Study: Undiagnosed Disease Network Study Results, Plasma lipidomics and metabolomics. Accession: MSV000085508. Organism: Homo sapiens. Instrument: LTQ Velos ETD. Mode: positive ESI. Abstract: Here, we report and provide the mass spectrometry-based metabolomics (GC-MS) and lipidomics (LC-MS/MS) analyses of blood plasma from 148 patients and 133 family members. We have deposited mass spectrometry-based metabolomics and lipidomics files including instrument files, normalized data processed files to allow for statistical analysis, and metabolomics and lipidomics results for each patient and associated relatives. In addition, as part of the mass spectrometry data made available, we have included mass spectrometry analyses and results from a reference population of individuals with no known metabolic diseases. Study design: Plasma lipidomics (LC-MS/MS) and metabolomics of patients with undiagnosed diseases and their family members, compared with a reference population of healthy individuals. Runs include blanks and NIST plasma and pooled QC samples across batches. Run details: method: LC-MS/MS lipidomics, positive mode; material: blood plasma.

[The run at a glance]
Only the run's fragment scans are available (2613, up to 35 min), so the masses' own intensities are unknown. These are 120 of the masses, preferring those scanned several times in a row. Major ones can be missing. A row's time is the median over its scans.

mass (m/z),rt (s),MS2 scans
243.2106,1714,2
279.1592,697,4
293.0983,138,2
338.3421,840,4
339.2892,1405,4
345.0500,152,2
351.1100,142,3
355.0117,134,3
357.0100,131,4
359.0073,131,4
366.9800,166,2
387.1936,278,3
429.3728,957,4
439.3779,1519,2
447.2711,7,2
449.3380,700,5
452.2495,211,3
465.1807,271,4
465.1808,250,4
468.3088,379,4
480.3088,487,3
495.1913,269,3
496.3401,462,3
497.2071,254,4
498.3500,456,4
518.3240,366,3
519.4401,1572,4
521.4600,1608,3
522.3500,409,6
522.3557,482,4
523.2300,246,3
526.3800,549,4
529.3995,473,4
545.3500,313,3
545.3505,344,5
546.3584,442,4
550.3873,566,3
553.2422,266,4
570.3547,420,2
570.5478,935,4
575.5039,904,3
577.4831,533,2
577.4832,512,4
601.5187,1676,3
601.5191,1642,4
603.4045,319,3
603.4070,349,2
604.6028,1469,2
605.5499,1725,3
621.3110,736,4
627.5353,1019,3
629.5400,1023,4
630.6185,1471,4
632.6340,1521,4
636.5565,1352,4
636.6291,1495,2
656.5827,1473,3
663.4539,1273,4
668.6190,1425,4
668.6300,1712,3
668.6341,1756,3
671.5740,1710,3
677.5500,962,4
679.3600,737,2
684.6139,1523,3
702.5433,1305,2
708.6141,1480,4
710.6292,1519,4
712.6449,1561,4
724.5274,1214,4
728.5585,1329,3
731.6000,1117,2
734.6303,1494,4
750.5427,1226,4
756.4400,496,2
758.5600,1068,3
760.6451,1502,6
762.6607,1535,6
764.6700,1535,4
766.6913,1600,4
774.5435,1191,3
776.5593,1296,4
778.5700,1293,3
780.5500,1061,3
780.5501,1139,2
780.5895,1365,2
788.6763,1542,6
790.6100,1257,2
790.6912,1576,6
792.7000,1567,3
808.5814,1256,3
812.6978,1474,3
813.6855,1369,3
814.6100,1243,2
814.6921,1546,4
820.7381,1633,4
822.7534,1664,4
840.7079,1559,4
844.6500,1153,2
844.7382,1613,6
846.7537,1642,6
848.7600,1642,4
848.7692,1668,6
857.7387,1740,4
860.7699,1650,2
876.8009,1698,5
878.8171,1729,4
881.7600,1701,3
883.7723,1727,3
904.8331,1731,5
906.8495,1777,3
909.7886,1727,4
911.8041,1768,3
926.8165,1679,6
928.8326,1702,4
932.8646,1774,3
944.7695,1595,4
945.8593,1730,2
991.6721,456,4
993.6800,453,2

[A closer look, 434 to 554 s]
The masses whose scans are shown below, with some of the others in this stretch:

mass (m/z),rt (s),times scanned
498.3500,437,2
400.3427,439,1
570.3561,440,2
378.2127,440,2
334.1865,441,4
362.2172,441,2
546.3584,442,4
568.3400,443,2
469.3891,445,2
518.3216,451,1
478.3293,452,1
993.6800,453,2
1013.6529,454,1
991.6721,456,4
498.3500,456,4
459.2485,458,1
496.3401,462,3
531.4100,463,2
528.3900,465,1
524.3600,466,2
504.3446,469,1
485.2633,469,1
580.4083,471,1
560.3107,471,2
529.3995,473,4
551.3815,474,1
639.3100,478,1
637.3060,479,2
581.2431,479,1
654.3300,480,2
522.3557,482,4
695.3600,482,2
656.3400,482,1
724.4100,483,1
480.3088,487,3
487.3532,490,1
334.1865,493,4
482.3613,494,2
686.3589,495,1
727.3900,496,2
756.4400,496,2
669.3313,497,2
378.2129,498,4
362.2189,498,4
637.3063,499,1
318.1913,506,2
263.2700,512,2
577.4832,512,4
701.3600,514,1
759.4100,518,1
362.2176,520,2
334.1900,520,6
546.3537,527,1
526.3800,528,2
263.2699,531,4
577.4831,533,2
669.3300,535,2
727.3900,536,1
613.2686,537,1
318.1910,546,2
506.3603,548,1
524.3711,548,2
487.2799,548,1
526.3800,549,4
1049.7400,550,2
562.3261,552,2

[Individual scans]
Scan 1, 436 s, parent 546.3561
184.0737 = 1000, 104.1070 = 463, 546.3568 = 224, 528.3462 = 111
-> Lipid: LPC 20:3 (C28H52NO7P, [M+H]+). The chain is known only by its carbons and double bonds.
Peak formulas, by exact mass: 104.1070: C5H14NO+; 184.0737: C5H15NO4P+; 528.3462: C28H51NO6P+ (H2O lost); 546.3568: precursor

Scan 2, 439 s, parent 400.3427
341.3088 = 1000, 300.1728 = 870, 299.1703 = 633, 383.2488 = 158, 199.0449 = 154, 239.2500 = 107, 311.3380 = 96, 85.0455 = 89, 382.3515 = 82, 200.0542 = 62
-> Ion formula C23H46NO4+; adduct and structure open. This scan alone may not settle the call.

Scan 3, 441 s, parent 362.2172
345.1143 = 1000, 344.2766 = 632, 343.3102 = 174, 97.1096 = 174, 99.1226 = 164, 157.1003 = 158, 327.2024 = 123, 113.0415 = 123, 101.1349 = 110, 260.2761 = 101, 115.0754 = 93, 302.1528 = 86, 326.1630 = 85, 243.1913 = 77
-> Ion formula C17H32NO7+; adduct and structure open. This scan alone may not settle the call.

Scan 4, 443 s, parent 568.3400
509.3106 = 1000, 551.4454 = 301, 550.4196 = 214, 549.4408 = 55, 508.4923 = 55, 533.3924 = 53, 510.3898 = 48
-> Elutes with scan 1, and together they fit one molecule, C28H52NO7P, as [M+H]+ there and [M+Na]+ here. The ion is then C28H52NNaO7P+.

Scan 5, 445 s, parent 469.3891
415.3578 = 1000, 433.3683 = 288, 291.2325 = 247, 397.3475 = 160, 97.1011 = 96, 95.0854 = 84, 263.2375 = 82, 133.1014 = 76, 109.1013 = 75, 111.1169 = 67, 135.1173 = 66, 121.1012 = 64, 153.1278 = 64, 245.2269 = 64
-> C28H53O5+; most likely C28H52O5 as [M+H]+. No structure assigned. Estimated probability 0.71.
Peak formulas, by exact mass: 95.0854: C7H11+; 97.1011: C7H13+; 109.1013: C8H13+; 111.1169: C8H15+; 121.1012: C9H13+; 133.1014: C10H13+; 135.1173: C10H15+; 153.1278: C10H17O+; 245.2269: C18H29+; 263.2375: C18H31O+; 397.3475: C28H45O+; 415.3578: C28H47O2+ (3 H2O lost); 433.3683: C28H49O3+ (2 H2O lost)

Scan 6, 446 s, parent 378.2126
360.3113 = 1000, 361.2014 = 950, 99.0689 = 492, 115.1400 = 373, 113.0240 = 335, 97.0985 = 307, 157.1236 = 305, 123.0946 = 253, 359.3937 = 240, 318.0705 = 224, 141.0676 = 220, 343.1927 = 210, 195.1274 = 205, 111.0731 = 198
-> Low-mass fragments fit 113.0240 C5H5O3+.

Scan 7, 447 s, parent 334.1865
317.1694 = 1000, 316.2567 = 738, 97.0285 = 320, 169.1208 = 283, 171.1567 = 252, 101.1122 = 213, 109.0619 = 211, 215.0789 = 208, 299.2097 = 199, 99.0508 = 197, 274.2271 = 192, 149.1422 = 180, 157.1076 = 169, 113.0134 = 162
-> Tentative composition C15H28NO7+. This scan alone may not settle the call.

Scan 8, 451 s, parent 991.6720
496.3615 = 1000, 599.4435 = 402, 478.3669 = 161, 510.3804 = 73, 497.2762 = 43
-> Ion formula C48H101N2O14P2+; adduct and structure open. This scan alone may not settle the call. Estimated probability 0.96.
Peak formulas, by exact mass: 510.3804: C29H52NO6+

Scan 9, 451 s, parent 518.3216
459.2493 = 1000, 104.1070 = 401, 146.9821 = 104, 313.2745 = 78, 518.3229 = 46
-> Likely the lipid LPC 16:0 (C24H50NO7P, [M+Na]+). Estimated probability 0.73.
Peak formulas, by exact mass: 104.1070: C5H14NO+; 146.9821: C2H5NaO4P+; 313.2745: C19H37O3+; 459.2493: C21H41NaO7P+ (C3H9N lost); 518.3229: precursor

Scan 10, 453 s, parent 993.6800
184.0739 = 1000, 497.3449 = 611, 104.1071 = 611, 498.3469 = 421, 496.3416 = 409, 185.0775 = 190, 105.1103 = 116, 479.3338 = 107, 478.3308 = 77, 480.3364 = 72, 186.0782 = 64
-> Tentative composition C48H101N2O14P2+. What was isolated is the M+2 isotope of that ion. Estimated probability 0.67.

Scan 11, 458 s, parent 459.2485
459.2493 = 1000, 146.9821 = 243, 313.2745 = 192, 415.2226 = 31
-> [M+Na]+ of C21H41O7P; a weak lead is C=COP(=O)(O)OCC(O)COC(=O)CCCCCCCCCCCCCCC or something close to it. Estimated probability 0.51. Class: Glycerophospholipids.
Possible structures for C21H41O7P [M+Na]+ (probability): C=COP(=O)(O)OCC(O)COC(=O)CCCCCCCCCCCCCCC 0.25; CCCCCCCCCCCCCCCC(=O)OCC(O)COP1(=O)OCCO1 (in silico) 0.10; something else 0.65
Peak formulas, by exact mass: 146.9821: C2H5NaO4P+; 313.2745: C19H37O3+; 459.2493: precursor

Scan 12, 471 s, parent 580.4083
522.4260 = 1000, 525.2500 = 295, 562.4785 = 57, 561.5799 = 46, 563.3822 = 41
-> Tentative composition C28H59N3O7P+. This scan alone may not settle the call.

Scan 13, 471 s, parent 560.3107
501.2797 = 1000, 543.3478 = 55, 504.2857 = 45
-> Ion formula C26H52KNO7P+; adduct and structure open. This scan alone may not settle the call. Some main peaks are unassigned, so the spectrum may be mixed.

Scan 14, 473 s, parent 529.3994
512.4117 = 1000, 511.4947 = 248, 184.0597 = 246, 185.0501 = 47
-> Tentative composition C32H53N2O4+. This scan alone may not settle the call. Some main peaks are unassigned, so the spectrum may be mixed.

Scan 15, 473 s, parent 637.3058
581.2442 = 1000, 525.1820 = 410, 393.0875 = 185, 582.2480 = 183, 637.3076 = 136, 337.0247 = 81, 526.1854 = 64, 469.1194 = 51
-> Tentative composition C33H51O8P2+. Estimated probability 0.58.
Possible structures for C33H50O8P2 [M+H]+ (probability): CC(C)(C)c1ccc(OP2(=O)OCC3(CO2)COP(=O)(Oc2ccc(C(C)(C)C)cc2C(C)(C)C)OC3)c(C(C)(C)C)c1 0.47; something else 0.53
Peak formulas, by exact mass: 393.0875: C15H23O8P2+; 469.1194: C21H27O8P2+; 525.1820: C25H35O8P2+; 581.2442: C29H43O8P2+ (C4H8 lost); 637.3076: precursor

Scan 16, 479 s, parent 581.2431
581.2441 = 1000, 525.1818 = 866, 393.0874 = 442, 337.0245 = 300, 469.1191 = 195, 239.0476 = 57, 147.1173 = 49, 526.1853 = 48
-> Neutral losses: C4H8 to 525.1818. Low-mass fragments fit 147.1173 C11H15+.

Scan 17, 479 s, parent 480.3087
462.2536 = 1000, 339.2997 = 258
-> Tentative composition C23H47NO7P+. This scan alone may not settle the call. Some main peaks are unassigned, so the spectrum may be mixed.

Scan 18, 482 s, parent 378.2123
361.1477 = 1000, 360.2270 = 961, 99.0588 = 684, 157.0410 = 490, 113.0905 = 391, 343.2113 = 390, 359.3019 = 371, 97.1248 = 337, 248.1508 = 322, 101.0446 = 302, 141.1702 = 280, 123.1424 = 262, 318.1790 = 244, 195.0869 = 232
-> Tentative composition C17H32NO8+. This scan alone may not settle the call.

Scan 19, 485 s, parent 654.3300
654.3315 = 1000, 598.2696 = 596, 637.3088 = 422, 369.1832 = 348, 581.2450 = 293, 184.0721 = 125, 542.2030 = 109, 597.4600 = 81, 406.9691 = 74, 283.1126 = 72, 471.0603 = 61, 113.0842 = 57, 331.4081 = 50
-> Tentative composition C33H54NO8P2+. This scan alone may not settle the call. Estimated probability 0.79.
Peak formulas, by exact mass: 283.1126: C21H15O+; 369.1832: C19H30O5P+; 581.2450: C29H43O8P2+ (C4H11N lost); 598.2696: C29H46NO8P2+ (C4H8 lost); 637.3088: C33H51O8P2+ (NH3 lost); 654.3315: precursor

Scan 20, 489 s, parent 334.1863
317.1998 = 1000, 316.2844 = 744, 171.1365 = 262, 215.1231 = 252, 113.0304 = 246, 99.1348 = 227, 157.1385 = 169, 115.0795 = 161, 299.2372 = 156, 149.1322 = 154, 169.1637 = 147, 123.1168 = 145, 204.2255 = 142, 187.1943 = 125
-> Low-mass fragments fit 123.1168 C9H15+.

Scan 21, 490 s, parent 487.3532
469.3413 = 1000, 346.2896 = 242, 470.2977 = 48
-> Tentative composition C29H47N2O4+. Estimated probability 0.76.
Peak formulas, by exact mass: 469.3413: C29H45N2O3+ (H2O lost)

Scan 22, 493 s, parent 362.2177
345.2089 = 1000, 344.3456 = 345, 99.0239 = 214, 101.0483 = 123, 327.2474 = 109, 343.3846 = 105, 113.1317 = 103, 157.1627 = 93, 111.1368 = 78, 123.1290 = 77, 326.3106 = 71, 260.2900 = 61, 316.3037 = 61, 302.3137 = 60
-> Ion formula C17H32NO7+; adduct and structure open. This scan alone may not settle the call.

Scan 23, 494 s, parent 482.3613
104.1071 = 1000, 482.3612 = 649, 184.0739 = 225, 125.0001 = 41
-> Likely the lipid LPC O-16:0 (C24H52NO6P, [M+H]+). Estimated probability 0.84.
Peak formulas, by exact mass: 104.1071: C5H14NO+; 125.0001: C2H6O4P+; 184.0739: C5H15NO4P+; 482.3612: precursor

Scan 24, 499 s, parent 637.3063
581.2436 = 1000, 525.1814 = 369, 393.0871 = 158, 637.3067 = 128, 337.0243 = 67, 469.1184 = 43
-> Neutral losses: C4H8 to 581.2436. Formula candidates: C29H49O15+, score 0.79. The first would be C29H48O15 as [M+H]+. If C29H49O15+: fragments: 581.2436 C25H41O15+, 525.1814 C21H33O15+, 469.1184 C17H25O15+, 393.0871 C11H21O15+.

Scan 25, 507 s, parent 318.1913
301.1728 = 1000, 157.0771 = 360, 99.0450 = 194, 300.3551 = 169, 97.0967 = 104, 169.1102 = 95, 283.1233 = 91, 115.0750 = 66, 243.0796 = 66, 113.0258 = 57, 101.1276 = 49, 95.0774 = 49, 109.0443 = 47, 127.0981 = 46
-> Ion formula C15H28NO6+; adduct and structure open. This scan alone may not settle the call. Some main peaks are unassigned, so the spectrum may be mixed.

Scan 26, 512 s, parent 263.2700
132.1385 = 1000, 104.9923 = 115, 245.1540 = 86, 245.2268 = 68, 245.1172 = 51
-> Tentative composition C14H35N2O2+. Estimated probability 0.74.
Peak formulas, by exact mass: 132.1385: C7H18NO+

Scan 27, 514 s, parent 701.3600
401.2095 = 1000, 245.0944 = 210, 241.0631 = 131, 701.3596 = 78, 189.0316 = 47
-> Tentative composition C35H59O10P2+. Estimated probability 0.75.
Peak formulas, by exact mass: 189.0316: C7H10O4P+; 241.0631: C11H14O4P+; 245.0944: C11H18O4P+; 401.2095: C20H34O6P+; 701.3596: precursor

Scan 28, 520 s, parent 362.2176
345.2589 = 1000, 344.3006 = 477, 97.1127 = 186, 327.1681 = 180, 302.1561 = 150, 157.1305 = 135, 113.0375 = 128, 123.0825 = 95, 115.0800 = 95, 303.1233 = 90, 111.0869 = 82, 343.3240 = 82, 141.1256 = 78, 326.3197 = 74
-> Ion formula C17H32NO7+; adduct and structure open. This scan alone may not settle the call.

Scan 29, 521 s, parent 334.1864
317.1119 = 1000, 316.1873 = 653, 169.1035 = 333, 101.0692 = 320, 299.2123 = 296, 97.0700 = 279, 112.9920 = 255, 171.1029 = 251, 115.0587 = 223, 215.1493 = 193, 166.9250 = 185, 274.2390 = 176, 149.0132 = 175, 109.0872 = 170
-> Ion formula C15H28NO7+; adduct and structure open. This scan alone may not settle the call.

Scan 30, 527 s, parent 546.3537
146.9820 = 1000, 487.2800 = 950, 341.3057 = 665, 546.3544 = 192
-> Likely the lipid LPC 18:0 (C26H54NO7P, [M+Na]+). Estimated probability 0.74.
Peak formulas, by exact mass: 146.9820: C2H5NaO4P+; 341.3057: C21H41O3+; 487.2800: C23H45NaO7P+ (C3H9N lost); 546.3544: precursor

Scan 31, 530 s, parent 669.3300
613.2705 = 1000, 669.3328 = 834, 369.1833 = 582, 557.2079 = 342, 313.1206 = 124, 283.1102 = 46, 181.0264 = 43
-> Neutral losses: C4H8 to 613.2705. Formula candidates: C41H46N2NaO5+, score 0.36.

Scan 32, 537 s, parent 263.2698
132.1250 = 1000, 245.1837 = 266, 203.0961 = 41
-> Tentative composition C14H35N2O2+. This scan alone may not settle the call. Estimated probability 0.73.

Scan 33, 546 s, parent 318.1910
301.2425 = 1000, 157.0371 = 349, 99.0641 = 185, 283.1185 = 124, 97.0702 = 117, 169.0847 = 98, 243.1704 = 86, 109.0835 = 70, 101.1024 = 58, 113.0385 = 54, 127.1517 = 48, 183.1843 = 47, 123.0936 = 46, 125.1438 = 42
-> Ion formula C15H28NO6+; adduct and structure open. This scan alone may not settle the call. Some main peaks are unassigned, so the spectrum may be mixed.

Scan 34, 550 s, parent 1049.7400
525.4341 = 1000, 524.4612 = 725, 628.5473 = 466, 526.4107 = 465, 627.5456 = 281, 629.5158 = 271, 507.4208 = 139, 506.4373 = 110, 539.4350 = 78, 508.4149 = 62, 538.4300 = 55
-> Tentative composition C52H109N2O14P2+. What was isolated is the M+2 isotope of that ion.

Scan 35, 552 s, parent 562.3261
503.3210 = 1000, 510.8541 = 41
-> Ion formula C26H54KNO7P+; adduct and structure open. This scan alone may not settle the call.

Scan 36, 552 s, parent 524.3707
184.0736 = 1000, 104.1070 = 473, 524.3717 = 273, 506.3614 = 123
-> LPC 18:0, C26H54NO7P, [M+H]+; lysophosphatidylcholine by its class-specific fragments.
Peak formulas, by exact mass: 104.1070: C5H14NO+; 184.0736: C5H15NO4P+; 506.3614: C26H53NO6P+ (H2O lost); 524.3717: precursor

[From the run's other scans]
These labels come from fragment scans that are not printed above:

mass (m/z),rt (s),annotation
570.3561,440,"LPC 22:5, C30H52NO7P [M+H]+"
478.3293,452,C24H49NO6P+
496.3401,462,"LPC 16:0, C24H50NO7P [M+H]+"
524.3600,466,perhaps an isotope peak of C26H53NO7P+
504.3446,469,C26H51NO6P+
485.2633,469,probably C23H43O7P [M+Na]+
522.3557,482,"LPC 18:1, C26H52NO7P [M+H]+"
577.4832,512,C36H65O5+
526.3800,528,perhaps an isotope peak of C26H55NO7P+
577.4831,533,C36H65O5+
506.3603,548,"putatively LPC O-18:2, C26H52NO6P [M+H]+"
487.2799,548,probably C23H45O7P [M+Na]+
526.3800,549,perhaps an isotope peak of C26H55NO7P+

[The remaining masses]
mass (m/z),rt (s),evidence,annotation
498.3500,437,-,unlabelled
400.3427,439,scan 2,probably C23H46NO4+
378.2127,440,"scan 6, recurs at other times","unlabelled (perhaps background, or a peak's tail)"
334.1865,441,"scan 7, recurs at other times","tentatively C15H28NO7+ (perhaps background, or a peak's tail)"
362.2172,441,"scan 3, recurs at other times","probably C17H32NO7+ (perhaps background, or a peak's tail)"
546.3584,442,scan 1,"LPC 20:3, C28H52NO7P [M+H]+"
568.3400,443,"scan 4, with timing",probably [M+Na]+ of the molecule that gives 546.3584 (LPC 20:3)
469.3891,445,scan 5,probably C28H52O5 [M+H]+
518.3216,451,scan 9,"likely LPC 16:0, C24H50NO7P [M+Na]+"
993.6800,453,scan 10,perhaps an isotope peak of C48H101N2O14P2+
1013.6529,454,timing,probably [2M+Na]+ of the molecule that gives 518.3216 (likely LPC 16:0)
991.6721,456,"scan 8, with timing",probably [2M+H]+ of the molecule that gives 518.3216 (likely LPC 16:0)
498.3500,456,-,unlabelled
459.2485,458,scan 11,"tentatively C=COP(=O)(O)OCC(O)COC(=O)CCCCCCCCCCCCCCC or an isomer, C21H41O7P [M+Na]+"
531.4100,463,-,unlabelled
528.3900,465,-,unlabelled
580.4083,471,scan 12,tentatively C28H59N3O7P+
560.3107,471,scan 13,probably C26H52KNO7P+ (the spectrum may be mixed)
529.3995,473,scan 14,tentatively C32H53N2O4+ (the spectrum may be mixed)
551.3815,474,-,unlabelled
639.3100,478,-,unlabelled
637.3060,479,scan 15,tentatively C33H51O8P2+
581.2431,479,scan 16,unlabelled
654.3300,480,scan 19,tentatively C33H54NO8P2+
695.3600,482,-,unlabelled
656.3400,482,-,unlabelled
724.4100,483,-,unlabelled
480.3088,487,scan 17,tentatively C23H47NO7P+ (the spectrum may be mixed)
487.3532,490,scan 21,tentatively C29H47N2O4+
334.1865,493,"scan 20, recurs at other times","unlabelled (perhaps background, or a peak's tail)"
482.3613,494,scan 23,"likely LPC O-16:0, C24H52NO6P [M+H]+"
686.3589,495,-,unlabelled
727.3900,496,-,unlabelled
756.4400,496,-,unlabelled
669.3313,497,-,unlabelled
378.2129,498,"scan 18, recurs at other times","tentatively C17H32NO8+ (perhaps background, or a peak's tail)"
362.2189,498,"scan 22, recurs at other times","probably C17H32NO7+ (perhaps background, or a peak's tail)"
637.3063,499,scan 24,unlabelled
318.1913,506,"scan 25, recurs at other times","probably C15H28NO6+ (the spectrum may be mixed) (perhaps background, or a peak's tail)"
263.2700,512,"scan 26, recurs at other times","tentatively C14H35N2O2+ (perhaps background, or a peak's tail)"
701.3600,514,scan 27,tentatively C35H59O10P2+
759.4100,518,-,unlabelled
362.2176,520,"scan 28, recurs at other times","probably C17H32NO7+ (perhaps background, or a peak's tail)"
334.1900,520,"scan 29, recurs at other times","probably C15H28NO7+ (perhaps background, or a peak's tail)"
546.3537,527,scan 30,"likely LPC 18:0, C26H54NO7P [M+Na]+"
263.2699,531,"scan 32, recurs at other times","tentatively C14H35N2O2+ (perhaps background, or a peak's tail)"
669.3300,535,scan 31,unlabelled
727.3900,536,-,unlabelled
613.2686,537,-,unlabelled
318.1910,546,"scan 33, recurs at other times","probably C15H28NO6+ (the spectrum may be mixed) (perhaps background, or a peak's tail)"
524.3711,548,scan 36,"LPC 18:0, C26H54NO7P [M+H]+"
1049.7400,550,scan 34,perhaps an isotope peak of C52H109N2O14P2+
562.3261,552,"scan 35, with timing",probably [M+K]+ of the molecule that gives 524.3711 (LPC 18:0)

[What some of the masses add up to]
- At 442 s, 2 masses probably come from one molecule, LPC 20:3 (C28H52NO7P): 546.3584 [M+H]+ and 568.3400 [M+Na]+.
- At 451 s, 3 masses probably come from one molecule, likely LPC 16:0 (C24H50NO7P): 518.3216 [M+Na]+, 991.6721 [2M+H]+ and 1013.6529 [2M+Na]+.
- At 548 s, 2 masses probably come from one molecule, LPC 18:0 (C26H54NO7P): 524.3711 [M+H]+ and 562.3261 [M+K]+.